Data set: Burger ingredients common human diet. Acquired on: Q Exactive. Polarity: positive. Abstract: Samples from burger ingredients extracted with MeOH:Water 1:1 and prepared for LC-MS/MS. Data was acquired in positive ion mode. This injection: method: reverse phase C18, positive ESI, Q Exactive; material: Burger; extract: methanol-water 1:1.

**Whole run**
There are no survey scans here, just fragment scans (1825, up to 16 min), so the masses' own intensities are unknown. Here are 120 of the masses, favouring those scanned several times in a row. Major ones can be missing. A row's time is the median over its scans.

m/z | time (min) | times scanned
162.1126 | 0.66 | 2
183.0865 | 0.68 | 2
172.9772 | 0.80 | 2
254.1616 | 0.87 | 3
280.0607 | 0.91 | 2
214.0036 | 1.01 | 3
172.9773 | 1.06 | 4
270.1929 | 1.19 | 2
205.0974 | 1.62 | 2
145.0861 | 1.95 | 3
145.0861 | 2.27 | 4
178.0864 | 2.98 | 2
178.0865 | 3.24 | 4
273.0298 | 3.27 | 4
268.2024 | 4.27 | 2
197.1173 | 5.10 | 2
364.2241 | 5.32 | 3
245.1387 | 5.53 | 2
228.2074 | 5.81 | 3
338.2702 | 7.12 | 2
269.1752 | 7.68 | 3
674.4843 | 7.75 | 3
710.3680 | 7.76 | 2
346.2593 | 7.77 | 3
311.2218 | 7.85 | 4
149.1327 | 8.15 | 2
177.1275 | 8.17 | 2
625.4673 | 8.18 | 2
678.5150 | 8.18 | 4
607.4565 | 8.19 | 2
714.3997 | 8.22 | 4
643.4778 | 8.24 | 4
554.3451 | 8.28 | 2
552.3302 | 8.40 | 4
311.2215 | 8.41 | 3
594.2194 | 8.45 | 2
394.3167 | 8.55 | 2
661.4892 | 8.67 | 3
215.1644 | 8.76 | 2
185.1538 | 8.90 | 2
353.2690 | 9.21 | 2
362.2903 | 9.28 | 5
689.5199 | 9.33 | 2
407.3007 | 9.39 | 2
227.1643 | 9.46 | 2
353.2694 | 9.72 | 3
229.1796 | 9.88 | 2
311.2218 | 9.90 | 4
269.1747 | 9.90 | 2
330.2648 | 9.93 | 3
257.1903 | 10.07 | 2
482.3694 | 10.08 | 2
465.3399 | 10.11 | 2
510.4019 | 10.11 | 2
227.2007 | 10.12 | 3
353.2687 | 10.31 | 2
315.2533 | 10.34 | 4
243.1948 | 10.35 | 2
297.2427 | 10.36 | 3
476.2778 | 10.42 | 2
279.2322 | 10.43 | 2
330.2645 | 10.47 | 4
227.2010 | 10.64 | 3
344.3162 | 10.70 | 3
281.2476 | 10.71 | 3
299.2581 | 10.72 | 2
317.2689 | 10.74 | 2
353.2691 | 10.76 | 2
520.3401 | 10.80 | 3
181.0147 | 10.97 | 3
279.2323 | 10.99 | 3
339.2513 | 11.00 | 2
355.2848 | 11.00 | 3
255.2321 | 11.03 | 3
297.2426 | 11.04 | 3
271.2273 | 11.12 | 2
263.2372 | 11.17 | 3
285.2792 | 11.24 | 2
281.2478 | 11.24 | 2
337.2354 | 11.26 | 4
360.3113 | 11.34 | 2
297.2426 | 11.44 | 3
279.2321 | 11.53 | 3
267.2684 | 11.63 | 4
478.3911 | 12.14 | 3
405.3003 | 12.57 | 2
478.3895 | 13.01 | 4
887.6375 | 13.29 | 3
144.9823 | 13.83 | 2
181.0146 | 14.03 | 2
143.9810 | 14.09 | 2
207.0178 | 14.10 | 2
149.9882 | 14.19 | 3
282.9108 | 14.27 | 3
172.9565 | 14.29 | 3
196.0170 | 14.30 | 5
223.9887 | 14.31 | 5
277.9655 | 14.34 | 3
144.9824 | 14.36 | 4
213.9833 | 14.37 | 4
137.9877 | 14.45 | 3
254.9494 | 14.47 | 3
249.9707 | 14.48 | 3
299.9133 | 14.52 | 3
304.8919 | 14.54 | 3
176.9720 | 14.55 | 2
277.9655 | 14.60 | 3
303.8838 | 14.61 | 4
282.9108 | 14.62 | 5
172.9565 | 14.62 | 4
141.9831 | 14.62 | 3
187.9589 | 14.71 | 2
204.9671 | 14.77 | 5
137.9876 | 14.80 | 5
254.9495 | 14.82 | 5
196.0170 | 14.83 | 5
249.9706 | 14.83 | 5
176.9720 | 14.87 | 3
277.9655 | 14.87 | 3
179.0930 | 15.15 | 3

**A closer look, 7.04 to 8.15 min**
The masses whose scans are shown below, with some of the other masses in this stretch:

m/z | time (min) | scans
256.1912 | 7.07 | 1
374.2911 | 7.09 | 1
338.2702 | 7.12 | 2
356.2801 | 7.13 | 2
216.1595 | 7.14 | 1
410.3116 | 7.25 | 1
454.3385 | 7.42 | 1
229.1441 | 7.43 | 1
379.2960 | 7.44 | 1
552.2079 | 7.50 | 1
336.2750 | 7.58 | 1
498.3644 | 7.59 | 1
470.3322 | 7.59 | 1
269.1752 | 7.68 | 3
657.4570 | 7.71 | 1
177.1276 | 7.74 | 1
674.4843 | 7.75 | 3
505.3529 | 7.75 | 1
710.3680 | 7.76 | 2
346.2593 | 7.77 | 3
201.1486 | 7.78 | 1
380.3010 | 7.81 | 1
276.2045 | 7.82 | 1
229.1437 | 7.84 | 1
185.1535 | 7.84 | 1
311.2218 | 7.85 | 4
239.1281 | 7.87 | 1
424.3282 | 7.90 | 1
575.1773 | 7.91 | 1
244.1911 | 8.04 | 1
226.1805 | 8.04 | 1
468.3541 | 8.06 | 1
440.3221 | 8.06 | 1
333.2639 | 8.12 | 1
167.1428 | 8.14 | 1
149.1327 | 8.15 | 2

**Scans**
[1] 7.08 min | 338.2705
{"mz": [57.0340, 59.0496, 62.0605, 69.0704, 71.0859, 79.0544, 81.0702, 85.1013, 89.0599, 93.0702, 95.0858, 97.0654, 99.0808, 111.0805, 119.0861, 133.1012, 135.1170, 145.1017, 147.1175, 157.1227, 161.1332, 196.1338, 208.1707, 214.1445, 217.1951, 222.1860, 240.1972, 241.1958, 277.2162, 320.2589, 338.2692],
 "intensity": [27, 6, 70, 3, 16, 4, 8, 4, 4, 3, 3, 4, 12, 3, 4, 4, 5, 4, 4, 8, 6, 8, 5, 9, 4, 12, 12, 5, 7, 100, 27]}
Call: Tentative composition C20H36NO3+. (p = 0.80).
Peaks:
- 338.2692 C20H36NO3+ precursor
- 320.2589 C20H34NO2+ (loss of H2O)
- 277.2162 C18H29O2+ (loss of C2H7NO)
- 241.1958 C18H25+
- 222.1860 C14H24NO+ (loss of C6H12O2)
- 217.1951 C16H25+ (loss of C4H11NO3)
- 214.1445 C11H20NO3+ (loss of C9H16)
- 208.1707 C13H22NO+ (loss of C7H14O2)
- 196.1338 C11H18NO2+ (loss of C9H18O)
- 161.1332 C12H17+ (loss of C8H19NO3)
- 157.1227 C9H17O2+ (loss of C11H19NO)
- 135.1170 C10H15+
- 133.1012 C10H13+
- 99.0808 C6H11O+
- 85.1013 C6H13+
- 81.0702 C6H9+
- 71.0859 C5H11+
- 62.0605 C2H8NO+
- 59.0496 C3H7O+
- 57.0340 C3H5O+

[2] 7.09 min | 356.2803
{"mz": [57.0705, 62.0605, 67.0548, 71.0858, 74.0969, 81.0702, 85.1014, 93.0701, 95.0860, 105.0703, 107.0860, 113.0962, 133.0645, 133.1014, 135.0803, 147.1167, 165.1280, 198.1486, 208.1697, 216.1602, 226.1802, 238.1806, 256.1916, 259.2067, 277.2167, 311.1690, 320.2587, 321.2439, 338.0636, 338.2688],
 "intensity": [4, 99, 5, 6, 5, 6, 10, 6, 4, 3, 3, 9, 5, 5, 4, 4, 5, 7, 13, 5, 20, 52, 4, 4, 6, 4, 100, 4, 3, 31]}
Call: Likely formula C20H37NO4 ([M+H]+, ion C20H38NO4+). (p = 0.86). Class: Organonitrogen compounds.
Peaks:
- 338.2688 C20H36NO3+ (loss of H2O)
- 321.2439 C20H33O3+ (loss of H2O + NH3)
- 320.2587 C20H34NO2+ (loss of 2 H2O)
- 277.2167 C18H29O2+
- 259.2067 C18H27O+
- 256.1916 C14H26NO3+ (loss of C6H12O)
- 238.1806 C14H24NO2+ (loss of C6H14O2)
- 226.1802 C13H24NO2+ (loss of C7H14O2)
- 216.1602 C11H22NO3+ (loss of C9H16O)
- 208.1697 C13H22NO+ (loss of C7H16O3)
- 198.1486 C11H20NO2+ (loss of C9H18O2)
- 165.1280 C11H17O+ (loss of C9H21NO3)
- 147.1167 C11H15+
- 135.0803 C9H11O+
- 133.1014 C10H13+
- 133.0645 C9H9O+
- 113.0962 C7H13O+
- 95.0860 C7H11+
- 93.0701 C7H9+
- 85.1014 C6H13+
- 81.0702 C6H9+
- 74.0969 C4H12N+
- 71.0858 C5H11+
- 67.0548 C5H7+
- 62.0605 C2H8NO+

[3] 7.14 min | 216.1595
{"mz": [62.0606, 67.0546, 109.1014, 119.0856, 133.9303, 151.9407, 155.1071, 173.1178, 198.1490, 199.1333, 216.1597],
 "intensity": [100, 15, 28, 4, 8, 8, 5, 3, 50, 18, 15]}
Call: Composition C11H22NO3+; not identified further. (p = 1.00). Class: Organonitrogen compounds. May be an in-source fragment.
Peaks:
- 216.1597 C11H22NO3+ precursor
- 199.1333 C11H19O3+ (loss of NH3)
- 198.1490 C11H20NO2+ (loss of H2O)
- 155.1071 C9H15O2+ (loss of C2H7NO)
- 109.1014 C8H13+ (loss of C3H9NO3)
- 67.0546 C5H7+ (loss of C6H15NO3)
- 62.0606 C2H8NO+ (loss of C9H14O2)

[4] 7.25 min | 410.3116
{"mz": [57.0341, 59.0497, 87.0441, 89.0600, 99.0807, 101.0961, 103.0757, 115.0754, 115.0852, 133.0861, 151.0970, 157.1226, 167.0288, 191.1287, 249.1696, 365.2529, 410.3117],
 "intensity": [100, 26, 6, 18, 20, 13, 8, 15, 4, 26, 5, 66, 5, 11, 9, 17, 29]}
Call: Precursor ion composition C20H44NO7+; no structure assigned.
Peaks:
- 410.3117 C20H44NO7+ precursor
- 365.2529 C18H37O7+ (loss of C2H7N)
- 249.1696 C12H25O5+ (loss of C8H19NO2)
- 191.1287 C9H19O4+
- 157.1226 C9H17O2+
- 151.0970 C6H15O4+
- 133.0861 C6H13O3+
- 115.0754 C6H11O2+
- 103.0757 C5H11O2+
- 101.0961 C6H13O+
- 99.0807 C6H11O+
- 89.0600 C4H9O2+
- 87.0441 C4H7O2+
- 59.0497 C3H7O+
- 57.0341 C3H5O+

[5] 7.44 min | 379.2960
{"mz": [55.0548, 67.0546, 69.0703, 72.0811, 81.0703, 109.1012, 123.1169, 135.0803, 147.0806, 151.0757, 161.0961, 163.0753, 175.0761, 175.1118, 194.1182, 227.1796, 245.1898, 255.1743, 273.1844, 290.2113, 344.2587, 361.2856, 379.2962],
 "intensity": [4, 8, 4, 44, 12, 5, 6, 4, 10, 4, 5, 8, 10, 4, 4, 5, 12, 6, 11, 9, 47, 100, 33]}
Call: Likely formula C22H38N2O3 ([M+H]+, ion C22H39N2O3+). (p = 0.89).
Peaks:
- 379.2962 C22H39N2O3+ precursor
- 361.2856 C22H37N2O2+ (loss of H2O)
- 344.2587 C22H34NO2+ (loss of H2O + NH3)
- 290.2113 C18H28NO2+ (loss of C4H11NO)
- 245.1898 C17H25O+ (loss of C5H14N2O2)
- 175.0761 C11H11O2+
- 163.0753 C10H11O2+
- 161.0961 C11H13O+
- 151.0757 C9H11O2+
- 147.0806 C10H11O+
- 123.1169 C9H15+
- 109.1012 C8H13+
- 81.0703 C6H9+
- 72.0811 C4H10N+
- 69.0703 C5H9+
- 67.0546 C5H7+

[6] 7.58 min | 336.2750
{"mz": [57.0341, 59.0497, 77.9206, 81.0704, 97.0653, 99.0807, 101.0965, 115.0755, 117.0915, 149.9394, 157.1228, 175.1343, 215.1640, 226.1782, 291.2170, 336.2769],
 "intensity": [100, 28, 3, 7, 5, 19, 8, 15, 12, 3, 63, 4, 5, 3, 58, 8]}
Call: Composition C17H38NO5+; not identified further. (p = 0.95). Class: Organooxygen compounds.
Peaks:
- 336.2769 C17H38NO5+ precursor
- 291.2170 C15H31O5+ (loss of C2H7N)
- 157.1228 C9H17O2+
- 117.0915 C6H13O2+
- 115.0755 C6H11O2+
- 101.0965 C6H13O+
- 99.0807 C6H11O+
- 97.0653 C6H9O+
- 81.0704 C6H9+
- 59.0497 C3H7O+
- 57.0341 C3H5O+

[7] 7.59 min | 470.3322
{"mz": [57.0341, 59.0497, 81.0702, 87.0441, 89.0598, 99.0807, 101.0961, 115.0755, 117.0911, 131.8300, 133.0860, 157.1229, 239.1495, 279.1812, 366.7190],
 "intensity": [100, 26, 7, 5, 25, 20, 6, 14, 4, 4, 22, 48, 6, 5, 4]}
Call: Likely formula C22H44O9 ([M+NH4]+, ion C22H48NO9+). (p = 0.96). Class: Organooxygen compounds.
Chance of each structure for C22H44O9 [M+NH4]+:
- 20% C=CCOCC(C)OCC(C)OCC(C)OCCOCCOCCOCCOCCO (in silico)
- 80% something else
Peaks:
- 279.1812 C13H27O6+ (loss of C9H21NO3)
- 239.1495 C10H23O6+
- 157.1229 C9H17O2+
- 133.0860 C6H13O3+
- 115.0755 C6H11O2+
- 101.0961 C6H13O+
- 99.0807 C6H11O+
- 89.0598 C4H9O2+
- 87.0441 C4H7O2+
- 81.0702 C6H9+
- 59.0497 C3H7O+
- 57.0341 C3H5O+

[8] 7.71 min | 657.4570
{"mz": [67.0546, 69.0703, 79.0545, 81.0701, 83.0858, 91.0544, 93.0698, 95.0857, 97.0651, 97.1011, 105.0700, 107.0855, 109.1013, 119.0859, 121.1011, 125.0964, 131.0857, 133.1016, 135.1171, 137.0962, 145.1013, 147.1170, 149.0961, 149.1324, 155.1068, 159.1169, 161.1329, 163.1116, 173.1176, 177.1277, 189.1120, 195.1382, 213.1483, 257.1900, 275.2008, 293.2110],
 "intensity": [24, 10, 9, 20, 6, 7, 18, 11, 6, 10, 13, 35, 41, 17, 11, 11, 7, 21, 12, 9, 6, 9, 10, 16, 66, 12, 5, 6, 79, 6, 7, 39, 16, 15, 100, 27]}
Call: Composition C36H65O10+; not identified further. (p = 0.95).
Peaks:
- 293.2110 C18H29O3+
- 275.2008 C18H27O2+
- 257.1900 C18H25O+
- 213.1483 C12H21O3+
- 195.1382 C12H19O2+
- 189.1120 C9H17O4+
- 177.1277 C12H17O+
- 173.1176 C9H17O3+
- 163.1116 C11H15O+
- 161.1329 C12H17+
- 159.1169 C12H15+
- 155.1068 C9H15O2+
- 149.1324 C11H17+
- 149.0961 C10H13O+
- 147.1170 C11H15+
- 145.1013 C11H13+
- 137.0962 C9H13O+
- 135.1171 C10H15+
- 133.1016 C10H13+
- 131.0857 C10H11+
- 125.0964 C8H13O+
- 121.1011 C9H13+
- 119.0859 C9H11+
- 109.1013 C8H13+
- 107.0855 C8H11+
- 105.0700 C8H9+
- 97.1011 C7H13+
- 97.0651 C6H9O+
- 95.0857 C7H11+
- 93.0698 C7H9+
- 91.0544 C7H7+
- 83.0858 C6H11+
- 81.0701 C6H9+
- 79.0545 C6H7+
- 69.0703 C5H9+
- 67.0546 C5H7+

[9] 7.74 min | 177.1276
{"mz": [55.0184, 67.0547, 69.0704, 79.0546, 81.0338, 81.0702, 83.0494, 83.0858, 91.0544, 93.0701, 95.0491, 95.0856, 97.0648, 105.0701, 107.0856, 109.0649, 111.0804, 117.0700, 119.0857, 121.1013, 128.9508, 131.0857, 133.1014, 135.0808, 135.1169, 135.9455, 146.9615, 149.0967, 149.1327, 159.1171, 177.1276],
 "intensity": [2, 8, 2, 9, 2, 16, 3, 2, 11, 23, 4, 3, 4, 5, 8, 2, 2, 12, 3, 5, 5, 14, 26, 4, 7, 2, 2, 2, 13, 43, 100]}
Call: Composition C12H17O+; not identified further. (p = 1.00).
Peaks:
- 177.1276 C12H17O+ precursor
- 159.1171 C12H15+ (loss of H2O)
- 149.1327 C11H17+ (loss of CO)
- 135.1169 C10H15+ (loss of C2H2O)
- 135.0808 C9H11O+ (loss of C3H6)
- 133.1014 C10H13+ (loss of C2H4O)
- 131.0857 C10H11+ (loss of C2H6O)
- 121.1013 C9H13+ (loss of C3H4O)
- 119.0857 C9H11+ (loss of C3H6O)
- 117.0700 C9H9+ (loss of C3H8O)
- 109.0649 C7H9O+ (loss of C5H8)
- 107.0856 C8H11+ (loss of C4H6O)
- 105.0701 C8H9+ (loss of C4H8O)
- 97.0648 C6H9O+ (loss of C6H8)
- 95.0856 C7H11+ (loss of C5H6O)
- 95.0491 C6H7O+ (loss of C6H10)
- 93.0701 C7H9+ (loss of C5H8O)
- 91.0544 C7H7+ (loss of C5H10O)
- 83.0858 C6H11+ (loss of C6H6O)
- 83.0494 C5H7O+ (loss of C7H10)
- 81.0702 C6H9+ (loss of C6H8O)
- 81.0338 C5H5O+ (loss of C7H12)
- 79.0546 C6H7+ (loss of C6H10O)
- 69.0704 C5H9+ (loss of C7H8O)
- 67.0547 C5H7+ (loss of C7H10O)

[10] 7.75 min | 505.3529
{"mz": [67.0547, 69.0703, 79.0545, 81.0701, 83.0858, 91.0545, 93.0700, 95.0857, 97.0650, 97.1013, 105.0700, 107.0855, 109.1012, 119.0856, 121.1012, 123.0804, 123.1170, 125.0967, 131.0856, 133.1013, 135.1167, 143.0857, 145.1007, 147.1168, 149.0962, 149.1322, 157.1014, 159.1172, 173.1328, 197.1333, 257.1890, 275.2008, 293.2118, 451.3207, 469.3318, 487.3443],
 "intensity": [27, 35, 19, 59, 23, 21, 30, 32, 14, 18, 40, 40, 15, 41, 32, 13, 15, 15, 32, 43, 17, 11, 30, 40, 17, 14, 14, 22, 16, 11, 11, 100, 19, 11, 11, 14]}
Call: Composition C30H49O6+; not identified further. (p = 0.99).
Peaks:
- 487.3443 C30H47O5+ (loss of H2O)
- 469.3318 C30H45O4+ (loss of 2 H2O)
- 451.3207 C30H43O3+ (loss of 3 H2O)
- 293.2118 C18H29O3+
- 275.2008 C18H27O2+
- 197.1333 C15H17+
- 173.1328 C13H17+
- 159.1172 C12H15+
- 157.1014 C12H13+
- 149.1322 C11H17+
- 149.0962 C10H13O+
- 147.1168 C11H15+
- 145.1007 C11H13+
- 143.0857 C11H11+
- 135.1167 C10H15+
- 133.1013 C10H13+
- 131.0856 C10H11+
- 125.0967 C8H13O+
- 123.1170 C9H15+
- 123.0804 C8H11O+
- 121.1012 C9H13+
- 119.0856 C9H11+
- 109.1012 C8H13+
- 107.0855 C8H11+
- 105.0700 C8H9+
- 97.1013 C7H13+
- 97.0650 C6H9O+
- 95.0857 C7H11+
- 93.0700 C7H9+
- 91.0545 C7H7+
- 83.0858 C6H11+
- 81.0701 C6H9+
- 79.0545 C6H7+
- 69.0703 C5H9+
- 67.0547 C5H7+

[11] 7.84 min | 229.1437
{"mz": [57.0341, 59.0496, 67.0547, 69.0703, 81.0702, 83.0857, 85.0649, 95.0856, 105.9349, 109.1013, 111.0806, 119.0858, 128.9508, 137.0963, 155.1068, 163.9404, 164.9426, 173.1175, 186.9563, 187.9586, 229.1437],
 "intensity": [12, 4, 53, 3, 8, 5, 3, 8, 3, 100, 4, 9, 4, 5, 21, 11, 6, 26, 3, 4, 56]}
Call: Likely formula C12H20O4 ([M+H]+, ion C12H21O4+). (p = 0.94).
Peaks:
- 229.1437 C12H21O4+ precursor
- 173.1175 C9H17O3+ (loss of C3H4O)
- 155.1068 C9H15O2+ (loss of C3H6O2)
- 137.0963 C9H13O+ (loss of C3H8O3)
- 119.0858 C9H11+
- 109.1013 C8H13+ (loss of C4H8O4)
- 95.0856 C7H11+ (loss of C5H10O4)
- 83.0857 C6H11+ (loss of C6H10O4)
- 81.0702 C6H9+ (loss of C6H12O4)
- 67.0547 C5H7+ (loss of C7H14O4)
- 57.0341 C3H5O+ (loss of C9H16O3)

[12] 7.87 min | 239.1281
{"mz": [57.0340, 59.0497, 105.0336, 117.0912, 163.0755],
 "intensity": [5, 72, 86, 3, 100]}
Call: Likely formula C13H18O4 ([M+H]+, ion C13H19O4+). (p = 0.97).
Chance of each structure for C13H18O4 [M+H]+:
- 14% 2-[2-(2-methoxyethoxy)ethoxy]-1-phenylethanone, COCCOCCOCC(=O)c1ccccc1
- 9% 1-(2-hydroxypropoxy)propan-2-yl benzoate, CC(O)COCC(C)OC(=O)c1ccccc1
- 77% something else
Peaks:
- 163.0755 C10H11O2+ (loss of C3H8O2)
- 105.0336 C7H5O+ (loss of C6H14O3)
- 59.0497 C3H7O+ (loss of C10H12O3)
- 57.0340 C3H5O+ (loss of C10H14O3)

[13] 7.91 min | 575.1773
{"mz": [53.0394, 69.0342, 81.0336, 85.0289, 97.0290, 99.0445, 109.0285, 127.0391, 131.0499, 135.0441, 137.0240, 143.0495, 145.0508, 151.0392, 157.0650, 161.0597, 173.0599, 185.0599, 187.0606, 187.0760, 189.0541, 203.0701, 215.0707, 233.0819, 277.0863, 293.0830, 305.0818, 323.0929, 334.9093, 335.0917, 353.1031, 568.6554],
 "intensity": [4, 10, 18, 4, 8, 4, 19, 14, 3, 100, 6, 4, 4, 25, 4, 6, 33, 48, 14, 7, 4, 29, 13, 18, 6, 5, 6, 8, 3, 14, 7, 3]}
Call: Likely formula C28H30O13 ([M+H]+, ion C28H31O13+). (p = 0.93). Class: Lignan glycosides.
Chance of each structure for C28H30O13 [M+H]+:
- 19% CC(=O)OCC1OC(Oc2cc3c(cc2C2OCC4C(c5ccc6c(c5)OCO6)OCC24)OCO3)C(O)C(O)C1O (in silico)
- 81% something else
Peaks:
- 353.1031 C20H17O6+
- 335.0917 C20H15O5+
- 323.0929 C19H15O5+
- 305.0818 C19H13O4+
- 277.0863 C18H13O3+
- 233.0819 C13H13O4+
- 215.0707 C13H11O3+
- 203.0701 C12H11O3+
- 187.0760 C12H11O2+
- 187.0606 C8H11O5+
- 185.0599 C12H9O2+
- 173.0599 C11H9O2+
- 161.0597 C10H9O2+
- 157.0650 C11H9O+
- 151.0392 C8H7O3+
- 137.0240 C7H5O3+
- 135.0441 C8H7O2+
- 127.0391 C6H7O3+
- 109.0285 C6H5O2+
- 97.0290 C5H5O2+
- 85.0289 C4H5O2+
- 81.0336 C5H5O+
- 69.0342 C4H5O+
- 53.0394 C4H5+

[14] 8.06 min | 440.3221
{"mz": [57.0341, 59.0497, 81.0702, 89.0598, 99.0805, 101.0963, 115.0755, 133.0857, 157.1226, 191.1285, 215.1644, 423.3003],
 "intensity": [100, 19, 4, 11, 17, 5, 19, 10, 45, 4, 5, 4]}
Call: Likely formula C21H42O8 ([M+NH4]+, ion C21H46NO8+). (p = 0.95). Class: Organooxygen compounds.
Chance of each structure for C21H42O8 [M+NH4]+:
- 18% C=CCOCC(C)OCC(C)OCC(C)OCC(C)OCCOCCOCCO (in silico)
- 3% C=C(C)OCC(C)OCC(C)OCC(C)OCC(C)OCCOCCOCCO (in silico)
- 79% something else
Peaks:
- 215.1644 C12H23O3+
- 191.1285 C9H19O4+
- 157.1226 C9H17O2+
- 133.0857 C6H13O3+
- 115.0755 C6H11O2+
- 101.0963 C6H13O+
- 99.0805 C6H11O+
- 89.0598 C4H9O2+
- 81.0702 C6H9+
- 59.0497 C3H7O+
- 57.0341 C3H5O+

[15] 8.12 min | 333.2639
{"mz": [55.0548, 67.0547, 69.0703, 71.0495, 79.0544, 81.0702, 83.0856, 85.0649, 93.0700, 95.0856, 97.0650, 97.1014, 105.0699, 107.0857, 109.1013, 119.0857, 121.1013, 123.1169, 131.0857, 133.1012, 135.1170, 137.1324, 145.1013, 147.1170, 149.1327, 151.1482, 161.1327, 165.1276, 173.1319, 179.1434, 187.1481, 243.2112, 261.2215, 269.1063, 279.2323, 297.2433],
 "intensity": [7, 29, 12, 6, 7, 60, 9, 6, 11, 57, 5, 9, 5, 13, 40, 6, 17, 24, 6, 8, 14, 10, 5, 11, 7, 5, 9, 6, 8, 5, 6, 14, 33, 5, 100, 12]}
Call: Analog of 13,14-dihydro Prostaglandin F1-alpha (CCCCCC(O)CCC1C(O)CC(O)C1CCCCCCC(=O)O); mass difference -26.0157, -C2H2. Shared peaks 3, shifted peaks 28. Formula C18H36O5, [M+H]+. Probably C2H2 fewer; the site is not known. The link is tentative.
Peaks:
- 297.2433 C18H33O3+ (loss of 2 H2O)
- 279.2323 C18H31O2+ (loss of 3 H2O)
- 261.2215 C18H29O+
- 243.2112 C18H27+
- 173.1319 C13H17+
- 161.1327 C12H17+
- 151.1482 C11H19+
- 149.1327 C11H17+
- 147.1170 C11H15+
- 145.1013 C11H13+
- 137.1324 C10H17+
- 135.1170 C10H15+
- 133.1012 C10H13+
- 131.0857 C10H11+
- 123.1169 C9H15+
- 121.1013 C9H13+
- 119.0857 C9H11+
- 109.1013 C8H13+
- 107.0857 C8H11+
- 105.0699 C8H9+
- 97.1014 C7H13+
- 95.0856 C7H11+
- 93.0700 C7H9+
- 83.0856 C6H11+
- 81.0702 C6H9+
- 79.0544 C6H7+
- 69.0703 C5H9+
- 67.0547 C5H7+
- 55.0548 C4H7+

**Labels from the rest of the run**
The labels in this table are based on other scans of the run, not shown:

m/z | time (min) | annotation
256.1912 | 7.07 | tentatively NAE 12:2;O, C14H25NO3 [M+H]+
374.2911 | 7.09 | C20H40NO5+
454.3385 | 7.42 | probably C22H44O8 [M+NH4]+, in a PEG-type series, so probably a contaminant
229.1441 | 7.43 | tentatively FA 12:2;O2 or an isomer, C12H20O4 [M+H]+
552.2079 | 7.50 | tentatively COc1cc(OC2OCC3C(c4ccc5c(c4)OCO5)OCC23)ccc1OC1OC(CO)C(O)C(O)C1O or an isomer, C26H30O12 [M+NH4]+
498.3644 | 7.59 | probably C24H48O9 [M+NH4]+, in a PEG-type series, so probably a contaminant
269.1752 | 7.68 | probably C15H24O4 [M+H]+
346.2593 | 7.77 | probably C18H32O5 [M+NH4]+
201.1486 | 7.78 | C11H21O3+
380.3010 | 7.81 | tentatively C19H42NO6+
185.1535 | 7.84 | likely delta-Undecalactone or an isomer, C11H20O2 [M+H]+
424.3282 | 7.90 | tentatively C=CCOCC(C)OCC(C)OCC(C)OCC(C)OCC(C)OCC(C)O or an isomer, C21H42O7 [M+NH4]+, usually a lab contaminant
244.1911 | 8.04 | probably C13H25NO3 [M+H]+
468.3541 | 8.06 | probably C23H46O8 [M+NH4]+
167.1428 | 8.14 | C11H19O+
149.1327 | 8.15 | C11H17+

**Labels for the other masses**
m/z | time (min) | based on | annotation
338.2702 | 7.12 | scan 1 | tentatively C20H36NO3+
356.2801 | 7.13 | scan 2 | probably C20H37NO4 [M+H]+
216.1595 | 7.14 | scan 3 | C11H22NO3+
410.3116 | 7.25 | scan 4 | C20H44NO7+, in a PEG-type series, so probably a contaminant
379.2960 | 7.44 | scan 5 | probably C22H38N2O3 [M+H]+
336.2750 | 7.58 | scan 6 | C17H38NO5+
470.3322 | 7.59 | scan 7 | probably C22H44O9 [M+NH4]+
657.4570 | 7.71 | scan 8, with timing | probably [2M+H]+ of the molecule that gives 346.2593 (C18H32O5)
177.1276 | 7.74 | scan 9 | C12H17O+
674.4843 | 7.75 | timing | probably [2M+NH4]+ of the molecule that gives 346.2593 (C18H32O5)
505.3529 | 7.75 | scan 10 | C30H49O6+
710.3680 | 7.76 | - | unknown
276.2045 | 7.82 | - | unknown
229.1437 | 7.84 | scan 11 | probably C12H20O4 [M+H]+
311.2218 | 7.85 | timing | probably [M+H-H2O]+ of the molecule that gives 346.2593 (C18H32O5)
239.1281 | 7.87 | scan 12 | probably C13H18O4 [M+H]+
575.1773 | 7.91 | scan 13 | probably C28H30O13 [M+H]+
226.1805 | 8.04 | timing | probably [M+H-H2O]+ of the molecule that gives 244.1911 (C13H25NO3)
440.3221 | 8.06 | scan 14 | probably C21H42O8 [M+NH4]+
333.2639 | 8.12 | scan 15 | probably C18H36O5 [M+H]+

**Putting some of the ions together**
- At 7.77 min, 4 masses probably come from one molecule, C18H32O5: 346.2593 [M+NH4]+, 311.2218 [M+H-H2O]+, 657.4570 [2M+H]+ and 674.4843 [2M+NH4]+.
- At 8.04 min, 2 masses probably come from one molecule, C13H25NO3: 244.1911 [M+H]+ and 226.1805 [M+H-H2O]+.